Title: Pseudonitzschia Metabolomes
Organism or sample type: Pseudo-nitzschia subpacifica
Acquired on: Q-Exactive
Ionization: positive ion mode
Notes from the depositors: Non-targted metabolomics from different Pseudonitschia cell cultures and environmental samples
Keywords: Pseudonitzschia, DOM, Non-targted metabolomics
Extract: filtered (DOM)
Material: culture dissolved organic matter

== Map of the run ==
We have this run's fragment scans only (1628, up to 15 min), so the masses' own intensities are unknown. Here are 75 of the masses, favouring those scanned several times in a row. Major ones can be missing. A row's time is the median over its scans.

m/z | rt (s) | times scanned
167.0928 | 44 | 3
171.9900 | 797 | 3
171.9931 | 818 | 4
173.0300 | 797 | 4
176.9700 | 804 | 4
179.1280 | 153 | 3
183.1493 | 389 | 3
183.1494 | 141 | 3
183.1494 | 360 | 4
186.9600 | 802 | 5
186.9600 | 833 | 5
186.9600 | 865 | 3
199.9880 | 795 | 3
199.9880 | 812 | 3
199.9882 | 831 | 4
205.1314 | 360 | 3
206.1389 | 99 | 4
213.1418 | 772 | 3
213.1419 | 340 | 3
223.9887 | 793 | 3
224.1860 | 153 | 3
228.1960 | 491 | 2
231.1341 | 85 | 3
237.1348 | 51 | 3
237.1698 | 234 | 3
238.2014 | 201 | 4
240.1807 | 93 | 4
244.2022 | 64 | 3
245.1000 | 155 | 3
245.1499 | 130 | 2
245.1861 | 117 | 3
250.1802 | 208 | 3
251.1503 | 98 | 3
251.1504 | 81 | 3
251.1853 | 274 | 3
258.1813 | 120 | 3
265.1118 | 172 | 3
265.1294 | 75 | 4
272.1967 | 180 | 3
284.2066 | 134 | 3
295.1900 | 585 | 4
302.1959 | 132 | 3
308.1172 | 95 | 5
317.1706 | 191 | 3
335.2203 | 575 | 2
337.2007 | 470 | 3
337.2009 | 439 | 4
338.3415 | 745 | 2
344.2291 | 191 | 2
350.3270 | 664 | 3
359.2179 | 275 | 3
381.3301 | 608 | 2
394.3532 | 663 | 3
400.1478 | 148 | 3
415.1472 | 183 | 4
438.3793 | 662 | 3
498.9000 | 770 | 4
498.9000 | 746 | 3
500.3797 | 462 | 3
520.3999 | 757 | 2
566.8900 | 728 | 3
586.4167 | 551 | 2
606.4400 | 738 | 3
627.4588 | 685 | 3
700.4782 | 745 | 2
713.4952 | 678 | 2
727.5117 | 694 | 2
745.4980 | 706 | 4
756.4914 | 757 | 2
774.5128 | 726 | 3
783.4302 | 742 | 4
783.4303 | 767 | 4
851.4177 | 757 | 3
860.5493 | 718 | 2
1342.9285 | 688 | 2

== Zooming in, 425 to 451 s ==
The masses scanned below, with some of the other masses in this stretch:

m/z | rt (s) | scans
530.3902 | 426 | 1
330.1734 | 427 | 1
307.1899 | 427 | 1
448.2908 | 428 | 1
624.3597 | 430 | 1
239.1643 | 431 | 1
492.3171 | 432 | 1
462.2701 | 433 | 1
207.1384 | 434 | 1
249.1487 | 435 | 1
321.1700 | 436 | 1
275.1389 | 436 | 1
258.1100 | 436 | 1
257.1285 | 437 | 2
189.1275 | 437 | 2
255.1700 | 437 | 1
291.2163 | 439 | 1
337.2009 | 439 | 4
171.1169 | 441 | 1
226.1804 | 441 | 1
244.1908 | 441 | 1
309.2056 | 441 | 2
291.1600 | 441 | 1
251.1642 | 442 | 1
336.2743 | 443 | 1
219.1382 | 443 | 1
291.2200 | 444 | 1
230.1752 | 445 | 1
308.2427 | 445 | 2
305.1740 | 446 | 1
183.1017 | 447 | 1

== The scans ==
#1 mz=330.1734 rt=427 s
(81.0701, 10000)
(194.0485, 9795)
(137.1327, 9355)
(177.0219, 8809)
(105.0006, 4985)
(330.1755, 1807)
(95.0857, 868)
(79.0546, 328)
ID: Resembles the [M+H]+ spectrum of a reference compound (C=CCSCC(NCC=C(C)CCC=C(C)C)C(=O)O, m/z 298.1835); the precursor differs by +O2. Formula C16H27NO4S, [M+H]+. Suggests two more oxygens. Treat the relationship as a lead only.
Peaks:
  m/z 79.0546 C6H7+
  m/z 81.0701 C6H9+
  m/z 95.0857 C7H11+
  m/z 105.0006 C3H5O2S+
  m/z 137.1327 C10H17+
  m/z 177.0219 C6H9O4S+
  m/z 194.0485 C6H12NO4S+
  m/z 330.1755 C16H28NO4S+ precursor

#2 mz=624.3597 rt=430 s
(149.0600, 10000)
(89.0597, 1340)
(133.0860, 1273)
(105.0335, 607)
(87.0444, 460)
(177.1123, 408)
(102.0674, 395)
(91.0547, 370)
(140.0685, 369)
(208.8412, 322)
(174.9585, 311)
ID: C29H54NO13+; most likely C29H50O13 as [M+NH4]+. No structure assigned.
Ranked candidates for C29H50O13 [M+NH4]+:
  O=C(OCCOCCOCCOCCOCCOCCOCCOCCOCCOCCOCCO)c1ccccc1 (in silico) (0.21)
  none of these (0.79)
Peaks:
  m/z 87.0444 C4H7O2+
  m/z 89.0597 C4H9O2+
  m/z 105.0335 C7H5O+
  m/z 133.0860 C6H13O3+
  m/z 149.0600 C9H9O2+
  m/z 177.1123 C8H17O4+

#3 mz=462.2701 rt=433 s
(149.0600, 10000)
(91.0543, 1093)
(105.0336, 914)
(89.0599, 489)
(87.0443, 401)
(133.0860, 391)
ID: C22H40NO9+; most likely C22H36O9 as [M+NH4]+. No structure assigned. A better scan would help confirm this.
Ranked candidates for C22H36O9 [M+NH4]+:
  O=C(CCOCCOCCOCCOCCOCCOCCO)OCc1ccccc1 (0.15)
  O=C(O)CCOCCOCCOCCOCCOCCOCCOCc1ccccc1 (0.15)
  COC(=O)COCCOCCOCCOCCOCCOCCOCc1ccccc1 (0.12)
  none of these (0.58)
Peaks:
  m/z 87.0443 C4H7O2+
  m/z 89.0599 C4H9O2+
  m/z 91.0543 C7H7+
  m/z 105.0336 C7H5O+
  m/z 149.0600 C9H9O2+

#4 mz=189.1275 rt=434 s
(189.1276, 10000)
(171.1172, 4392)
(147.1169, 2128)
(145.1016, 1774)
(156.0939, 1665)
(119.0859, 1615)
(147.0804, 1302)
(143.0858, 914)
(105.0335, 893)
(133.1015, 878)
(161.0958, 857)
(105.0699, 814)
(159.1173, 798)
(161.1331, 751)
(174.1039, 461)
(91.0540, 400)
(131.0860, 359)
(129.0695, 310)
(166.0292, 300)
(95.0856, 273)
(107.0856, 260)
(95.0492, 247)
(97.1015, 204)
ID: The ion is C13H17O+.
Peaks:
  m/z 91.0540 C7H7+ loss of C6H10O
  m/z 95.0492 C6H7O+ loss of C7H10
  m/z 95.0856 C7H11+ loss of C6H6O
  m/z 97.1015 C7H13+ loss of C6H4O
  m/z 105.0335 C7H5O+ loss of C6H12
  m/z 105.0699 C8H9+ loss of C5H8O
  m/z 107.0856 C8H11+ loss of C5H6O
  m/z 119.0859 C9H11+ loss of C4H6O
  m/z 129.0695 C10H9+ loss of C3H8O
  m/z 131.0860 C10H11+ loss of C3H6O
  m/z 133.1015 C10H13+ loss of C3H4O
  m/z 143.0858 C11H11+ loss of C2H6O
  m/z 145.1016 C11H13+ loss of C2H4O
  m/z 147.0804 C10H11O+ loss of C3H6
  m/z 147.1169 C11H15+ loss of C2H2O
  m/z 156.0939 C12H12+•
  m/z 159.1173 C12H15+ loss of CH2O
  m/z 161.0958 C11H13O+ loss of C2H4
  m/z 161.1331 C12H17+ loss of CO
  m/z 171.1172 C13H15+ loss of H2O
  m/z 174.1039 C12H14O+•
  m/z 189.1276 C13H17O+ precursor

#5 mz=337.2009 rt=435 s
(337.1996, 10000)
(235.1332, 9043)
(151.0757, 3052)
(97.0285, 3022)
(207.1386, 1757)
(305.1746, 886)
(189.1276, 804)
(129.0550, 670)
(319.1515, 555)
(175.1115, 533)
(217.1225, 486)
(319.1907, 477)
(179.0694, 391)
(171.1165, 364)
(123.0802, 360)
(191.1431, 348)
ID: The ion is C19H29O5+.
Peaks:
  m/z 97.0285 C5H5O2+
  m/z 129.0550 C6H9O3+
  m/z 151.0757 C9H11O2+
  m/z 171.1165 C13H15+
  m/z 175.1115 C12H15O+
  m/z 189.1276 C13H17O+
  m/z 207.1386 C13H19O2+
  m/z 217.1225 C14H17O2+
  m/z 235.1332 C14H19O3+
  m/z 305.1746 C18H25O4+ loss of CH4O
  m/z 319.1907 C19H27O4+ loss of H2O
  m/z 337.1996 C19H29O5+ precursor

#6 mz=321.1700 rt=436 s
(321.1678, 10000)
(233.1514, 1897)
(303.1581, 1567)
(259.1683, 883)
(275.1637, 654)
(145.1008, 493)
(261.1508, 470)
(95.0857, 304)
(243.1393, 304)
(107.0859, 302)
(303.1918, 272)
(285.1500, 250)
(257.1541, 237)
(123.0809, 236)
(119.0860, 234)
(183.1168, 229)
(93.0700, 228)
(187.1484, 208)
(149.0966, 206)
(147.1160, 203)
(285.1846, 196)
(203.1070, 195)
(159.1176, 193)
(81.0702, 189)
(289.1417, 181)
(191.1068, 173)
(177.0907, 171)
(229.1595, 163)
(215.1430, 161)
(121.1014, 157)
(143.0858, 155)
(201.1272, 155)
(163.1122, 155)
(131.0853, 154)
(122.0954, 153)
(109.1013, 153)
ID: Precursor loses 2 H2O to 285.1500, CH2O2 to 275.1637, CH2O2 + H2O to 257.1541, C6H10O5 to 159.1176. Low-mass fragments fit 163.1122 C11H15O+, 159.1176 C12H15+, 149.0966 C10H13O+, 145.1008 C11H13+, 143.0858 C11H11+, 131.0853 C10H11+, 123.0809 C8H11O+, 121.1014 C9H13+, 119.0860 C9H11+, 109.1013 C8H13+, 107.0859 C8H11+, 95.0857 C7H11+, 93.0700 C7H9+, 81.0702 C6H9+. No formula scored well. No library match.

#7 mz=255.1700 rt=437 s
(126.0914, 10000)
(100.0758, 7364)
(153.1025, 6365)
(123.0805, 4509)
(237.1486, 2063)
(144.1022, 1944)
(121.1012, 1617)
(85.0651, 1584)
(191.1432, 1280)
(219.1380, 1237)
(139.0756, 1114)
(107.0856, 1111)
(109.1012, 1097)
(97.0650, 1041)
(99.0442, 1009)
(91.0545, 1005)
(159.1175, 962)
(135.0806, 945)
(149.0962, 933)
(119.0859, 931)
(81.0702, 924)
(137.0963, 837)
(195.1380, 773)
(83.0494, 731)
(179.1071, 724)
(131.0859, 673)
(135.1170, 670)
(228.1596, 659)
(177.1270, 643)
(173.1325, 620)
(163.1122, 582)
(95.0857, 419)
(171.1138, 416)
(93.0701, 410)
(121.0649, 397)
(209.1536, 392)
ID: Low-mass fragments fit 173.1325 C13H17+, 163.1122 C11H15O+, 153.1025 C8H13N2O+, 149.0962 C10H13O+, 144.1022 C7H14NO2+, 139.0756 C8H11O2+, 137.0963 C9H13O+, 135.1170 C10H15+, 135.0806 C9H11O+, 126.0914 C7H12NO+, 123.0805 C8H11O+, 121.1012 C9H13+, 119.0859 C9H11+, 109.1012 C8H13+, 107.0856 C8H11+, 100.0758 C5H10NO+, 99.0442 C5H7O2+, 97.0650 C6H9O+, 91.0545 C7H7+, 85.0651 C5H9O+, 83.0494 C5H7O+, 81.0702 C6H9+. Formula candidates: C13H23N2O3+ 0.34. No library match.

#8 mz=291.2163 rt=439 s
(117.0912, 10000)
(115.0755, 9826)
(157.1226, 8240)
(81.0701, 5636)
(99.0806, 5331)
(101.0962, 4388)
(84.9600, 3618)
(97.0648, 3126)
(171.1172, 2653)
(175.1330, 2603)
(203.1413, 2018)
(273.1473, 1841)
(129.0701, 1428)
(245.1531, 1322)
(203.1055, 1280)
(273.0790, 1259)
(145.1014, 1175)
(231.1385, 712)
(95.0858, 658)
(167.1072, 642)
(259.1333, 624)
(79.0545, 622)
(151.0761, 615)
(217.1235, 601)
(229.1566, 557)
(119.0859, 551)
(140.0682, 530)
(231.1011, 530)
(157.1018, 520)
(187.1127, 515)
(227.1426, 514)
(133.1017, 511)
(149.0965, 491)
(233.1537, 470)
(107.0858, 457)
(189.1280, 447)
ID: C15H31O5+; most likely C15H30O5 as [M+H]+. No structure assigned.
Peaks:
  m/z 79.0545 C6H7+
  m/z 81.0701 C6H9+
  m/z 95.0858 C7H11+
  m/z 97.0648 C6H9O+
  m/z 99.0806 C6H11O+
  m/z 101.0962 C6H13O+
  m/z 107.0858 C8H11+
  m/z 115.0755 C6H11O2+
  m/z 117.0912 C6H13O2+
  m/z 119.0859 C9H11+
  m/z 129.0701 C10H9+
  m/z 133.1017 C10H13+
  m/z 145.1014 C11H13+
  m/z 149.0965 C10H13O+
  m/z 151.0761 C9H11O2+
  m/z 157.1018 C12H13+
  m/z 157.1226 C9H17O2+
  m/z 175.1330 C9H19O3+
  m/z 189.1280 C13H17O+

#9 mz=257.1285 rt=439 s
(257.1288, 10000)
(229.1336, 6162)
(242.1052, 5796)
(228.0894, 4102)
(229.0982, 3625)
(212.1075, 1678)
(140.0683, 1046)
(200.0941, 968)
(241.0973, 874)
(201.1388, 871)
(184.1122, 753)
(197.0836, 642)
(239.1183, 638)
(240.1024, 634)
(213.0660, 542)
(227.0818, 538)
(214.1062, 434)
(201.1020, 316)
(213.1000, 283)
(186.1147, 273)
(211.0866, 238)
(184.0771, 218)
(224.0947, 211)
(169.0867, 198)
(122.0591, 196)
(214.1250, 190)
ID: The ion is C15H17N2O2+.
Peaks:
  m/z 184.1122 C13H14N+ loss of C2H3NO2
  m/z 197.0836 C13H11NO+•
  m/z 200.0941 C12H12N2O+•
  m/z 201.1020 C12H13N2O+ loss of C3H4O
  m/z 201.1388 C13H17N2+ loss of C2O2
  m/z 212.1075 C14H14NO+ loss of CH3NO
  m/z 213.0660 C12H9N2O2+ loss of C3H8
  m/z 227.0818 C13H11N2O2+ loss of C2H6
  m/z 228.0894 C13H12N2O2+•
  m/z 229.0982 C13H13N2O2+ loss of C2H4
  m/z 229.1336 C14H17N2O+ loss of CO
  m/z 239.1183 C15H15N2O+ loss of H2O
  m/z 240.1024 C15H14NO2+ loss of NH3
  m/z 241.0973 C14H13N2O2+ loss of CH4
  m/z 242.1052 C14H14N2O2+•
  m/z 257.1288 C15H17N2O2+ precursor

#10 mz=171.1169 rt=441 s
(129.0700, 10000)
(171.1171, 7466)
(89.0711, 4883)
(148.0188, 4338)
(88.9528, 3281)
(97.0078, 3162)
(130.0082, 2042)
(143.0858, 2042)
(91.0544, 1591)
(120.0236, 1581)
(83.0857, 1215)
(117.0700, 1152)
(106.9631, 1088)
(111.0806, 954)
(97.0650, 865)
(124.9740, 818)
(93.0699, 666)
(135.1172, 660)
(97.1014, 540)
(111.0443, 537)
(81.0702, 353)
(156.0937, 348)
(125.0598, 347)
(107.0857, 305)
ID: The ion is C13H15+. A better scan would help confirm this.

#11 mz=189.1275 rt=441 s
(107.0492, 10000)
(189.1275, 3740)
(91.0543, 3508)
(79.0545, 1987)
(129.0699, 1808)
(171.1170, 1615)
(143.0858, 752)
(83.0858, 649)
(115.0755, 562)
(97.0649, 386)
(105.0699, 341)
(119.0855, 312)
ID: [M+H]+, C13H16O, O=C(c1ccccc1)C1CCCCC1, Cyclohexylphenylketone [level 2].
Peaks:
  m/z 79.0545 C6H7+
  m/z 83.0858 C6H11+
  m/z 91.0543 C7H7+ loss of C6H10O
  m/z 97.0649 C6H9O+ loss of C7H8
  m/z 105.0699 C8H9+ loss of C5H8O
  m/z 107.0492 C7H7O+ loss of C6H10
  m/z 119.0855 C9H11+ loss of C4H6O
  m/z 129.0699 C10H9+ loss of C3H8O
  m/z 143.0858 C11H11+ loss of C2H6O
  m/z 171.1170 C13H15+ loss of H2O
  m/z 189.1275 C13H17O+ precursor

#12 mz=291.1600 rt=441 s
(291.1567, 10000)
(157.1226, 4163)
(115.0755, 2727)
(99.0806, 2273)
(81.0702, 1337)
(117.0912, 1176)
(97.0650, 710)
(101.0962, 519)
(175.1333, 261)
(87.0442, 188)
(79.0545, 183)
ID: Formula candidates: C17H23O4+ 0.89. Top candidate: [M+H]+ of C17H22O4. Assuming C17H23O4+: assigned ions: 175.1333 C9H19O3+, 157.1226 C9H17O2+, 117.0912 C6H13O2+, 115.0755 C6H11O2+, 101.0962 C6H13O+, 99.0806 C6H11O+, 97.0650 C6H9O+, 87.0442 C4H7O2+, 81.0702 C6H9+, 79.0545 C6H7+. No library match.

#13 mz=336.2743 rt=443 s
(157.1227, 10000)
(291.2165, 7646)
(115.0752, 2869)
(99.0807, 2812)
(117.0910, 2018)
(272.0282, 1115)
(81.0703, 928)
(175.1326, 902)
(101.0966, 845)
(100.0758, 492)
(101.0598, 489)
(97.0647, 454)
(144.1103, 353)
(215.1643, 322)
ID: The ion is C17H38NO5+.
Peaks:
  m/z 81.0703 C6H9+
  m/z 97.0647 C6H9O+
  m/z 99.0807 C6H11O+
  m/z 101.0598 C5H9O2+
  m/z 101.0966 C6H13O+
  m/z 115.0752 C6H11O2+
  m/z 117.0910 C6H13O2+
  m/z 157.1227 C9H17O2+
  m/z 175.1326 C9H19O3+
  m/z 291.2165 C15H31O5+ loss of C2H7N

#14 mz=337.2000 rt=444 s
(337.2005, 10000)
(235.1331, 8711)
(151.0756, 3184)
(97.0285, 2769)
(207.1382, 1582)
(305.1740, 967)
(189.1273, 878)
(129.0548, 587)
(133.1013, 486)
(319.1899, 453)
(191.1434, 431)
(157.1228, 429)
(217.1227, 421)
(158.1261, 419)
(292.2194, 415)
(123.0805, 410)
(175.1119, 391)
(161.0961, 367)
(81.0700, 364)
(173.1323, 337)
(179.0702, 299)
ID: C19H29O5+; most likely C19H28O5 as [M+H]+. No structure assigned.
Peaks:
  m/z 81.0700 C6H9+
  m/z 97.0285 C5H5O2+
  m/z 123.0805 C8H11O+
  m/z 129.0548 C6H9O3+
  m/z 133.1013 C10H13+
  m/z 151.0756 C9H11O2+
  m/z 157.1228 C9H17O2+
  m/z 161.0961 C11H13O+
  m/z 175.1119 C12H15O+
  m/z 189.1273 C13H17O+
  m/z 191.1434 C13H19O+
  m/z 207.1382 C13H19O2+
  m/z 217.1227 C14H17O2+
  m/z 235.1331 C14H19O3+
  m/z 319.1899 C19H27O4+ loss of H2O
  m/z 337.2005 C19H29O5+ precursor

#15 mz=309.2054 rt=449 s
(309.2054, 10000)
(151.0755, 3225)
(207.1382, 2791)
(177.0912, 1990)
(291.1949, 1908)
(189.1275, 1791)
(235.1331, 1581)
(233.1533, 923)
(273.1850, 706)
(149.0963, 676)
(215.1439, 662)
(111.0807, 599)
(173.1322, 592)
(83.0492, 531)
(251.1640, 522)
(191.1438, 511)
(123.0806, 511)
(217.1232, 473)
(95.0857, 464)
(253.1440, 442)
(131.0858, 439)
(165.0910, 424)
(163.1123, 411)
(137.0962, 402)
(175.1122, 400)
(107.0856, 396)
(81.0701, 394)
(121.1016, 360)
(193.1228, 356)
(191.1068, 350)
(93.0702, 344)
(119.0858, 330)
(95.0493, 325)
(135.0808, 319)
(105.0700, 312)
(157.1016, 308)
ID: Best ion formula, uncertain: C18H29O4+. A better scan would help confirm this.
Peaks:
  m/z 81.0701 C6H9+
  m/z 83.0492 C5H7O+
  m/z 93.0702 C7H9+
  m/z 95.0493 C6H7O+
  m/z 95.0857 C7H11+
  m/z 105.0700 C8H9+
  m/z 107.0856 C8H11+
  m/z 111.0807 C7H11O+
  m/z 119.0858 C9H11+
  m/z 121.1016 C9H13+
  m/z 123.0806 C8H11O+
  m/z 131.0858 C10H11+
  m/z 135.0808 C9H11O+
  m/z 137.0962 C9H13O+
  m/z 149.0963 C10H13O+
  m/z 151.0755 C9H11O2+
  m/z 157.1016 C12H13+
  m/z 163.1123 C11H15O+
  m/z 165.0910 C10H13O2+
  m/z 173.1322 C13H17+
  m/z 175.1122 C12H15O+
  m/z 177.0912 C11H13O2+
  m/z 189.1275 C13H17O+
  m/z 191.1068 C12H15O2+
  m/z 191.1438 C13H19O+
  m/z 193.1228 C12H17O2+
  m/z 207.1382 C13H19O2+
  m/z 215.1439 C15H19O+
  m/z 233.1533 C15H21O2+ loss of C3H8O2
  m/z 235.1331 C14H19O3+ loss of C4H10O
  m/z 251.1640 C15H23O3+ loss of C3H6O
  m/z 253.1440 C14H21O4+ loss of C4H8
  m/z 273.1850 C18H25O2+ loss of 2 H2O
  m/z 291.1949 C18H27O3+ loss of H2O
  m/z 309.2054 C18H29O4+ precursor

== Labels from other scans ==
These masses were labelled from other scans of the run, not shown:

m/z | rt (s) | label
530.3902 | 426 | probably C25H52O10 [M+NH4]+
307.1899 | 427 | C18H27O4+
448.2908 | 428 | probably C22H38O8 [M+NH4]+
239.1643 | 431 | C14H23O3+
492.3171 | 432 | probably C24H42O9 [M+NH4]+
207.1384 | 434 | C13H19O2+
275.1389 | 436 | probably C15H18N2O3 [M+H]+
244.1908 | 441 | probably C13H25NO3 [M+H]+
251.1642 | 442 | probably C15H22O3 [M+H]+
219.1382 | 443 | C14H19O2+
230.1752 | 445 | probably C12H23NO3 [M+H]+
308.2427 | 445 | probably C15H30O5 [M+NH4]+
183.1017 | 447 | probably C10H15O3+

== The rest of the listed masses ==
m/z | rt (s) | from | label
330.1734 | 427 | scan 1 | probably C16H27NO4S [M+H]+
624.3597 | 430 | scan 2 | probably C29H50O13 [M+NH4]+, in a PEG-type series, so probably a contaminant
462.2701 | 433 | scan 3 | probably C22H36O9 [M+NH4]+
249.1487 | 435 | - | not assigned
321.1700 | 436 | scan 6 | not assigned
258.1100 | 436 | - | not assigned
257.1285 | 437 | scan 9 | C15H17N2O2+
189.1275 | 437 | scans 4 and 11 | putatively Cyclohexylphenylketone, C13H16O [M+H]+
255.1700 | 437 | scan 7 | not assigned
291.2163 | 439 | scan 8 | probably C15H30O5 [M+H]+
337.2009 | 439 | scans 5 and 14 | probably C19H28O5 [M+H]+
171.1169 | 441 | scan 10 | probably C13H15+
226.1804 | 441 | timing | probably [M+H-H2O]+ of the molecule that gives 244.1908 (C13H25NO3)
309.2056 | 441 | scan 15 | tentatively C18H29O4+
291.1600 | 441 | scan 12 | not assigned
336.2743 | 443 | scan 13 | C17H38NO5+
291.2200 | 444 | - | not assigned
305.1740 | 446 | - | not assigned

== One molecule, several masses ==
- At 441 s, 2 masses probably come from one molecule, C13H25NO3: 244.1908 [M+H]+ and 226.1804 [M+H-H2O]+.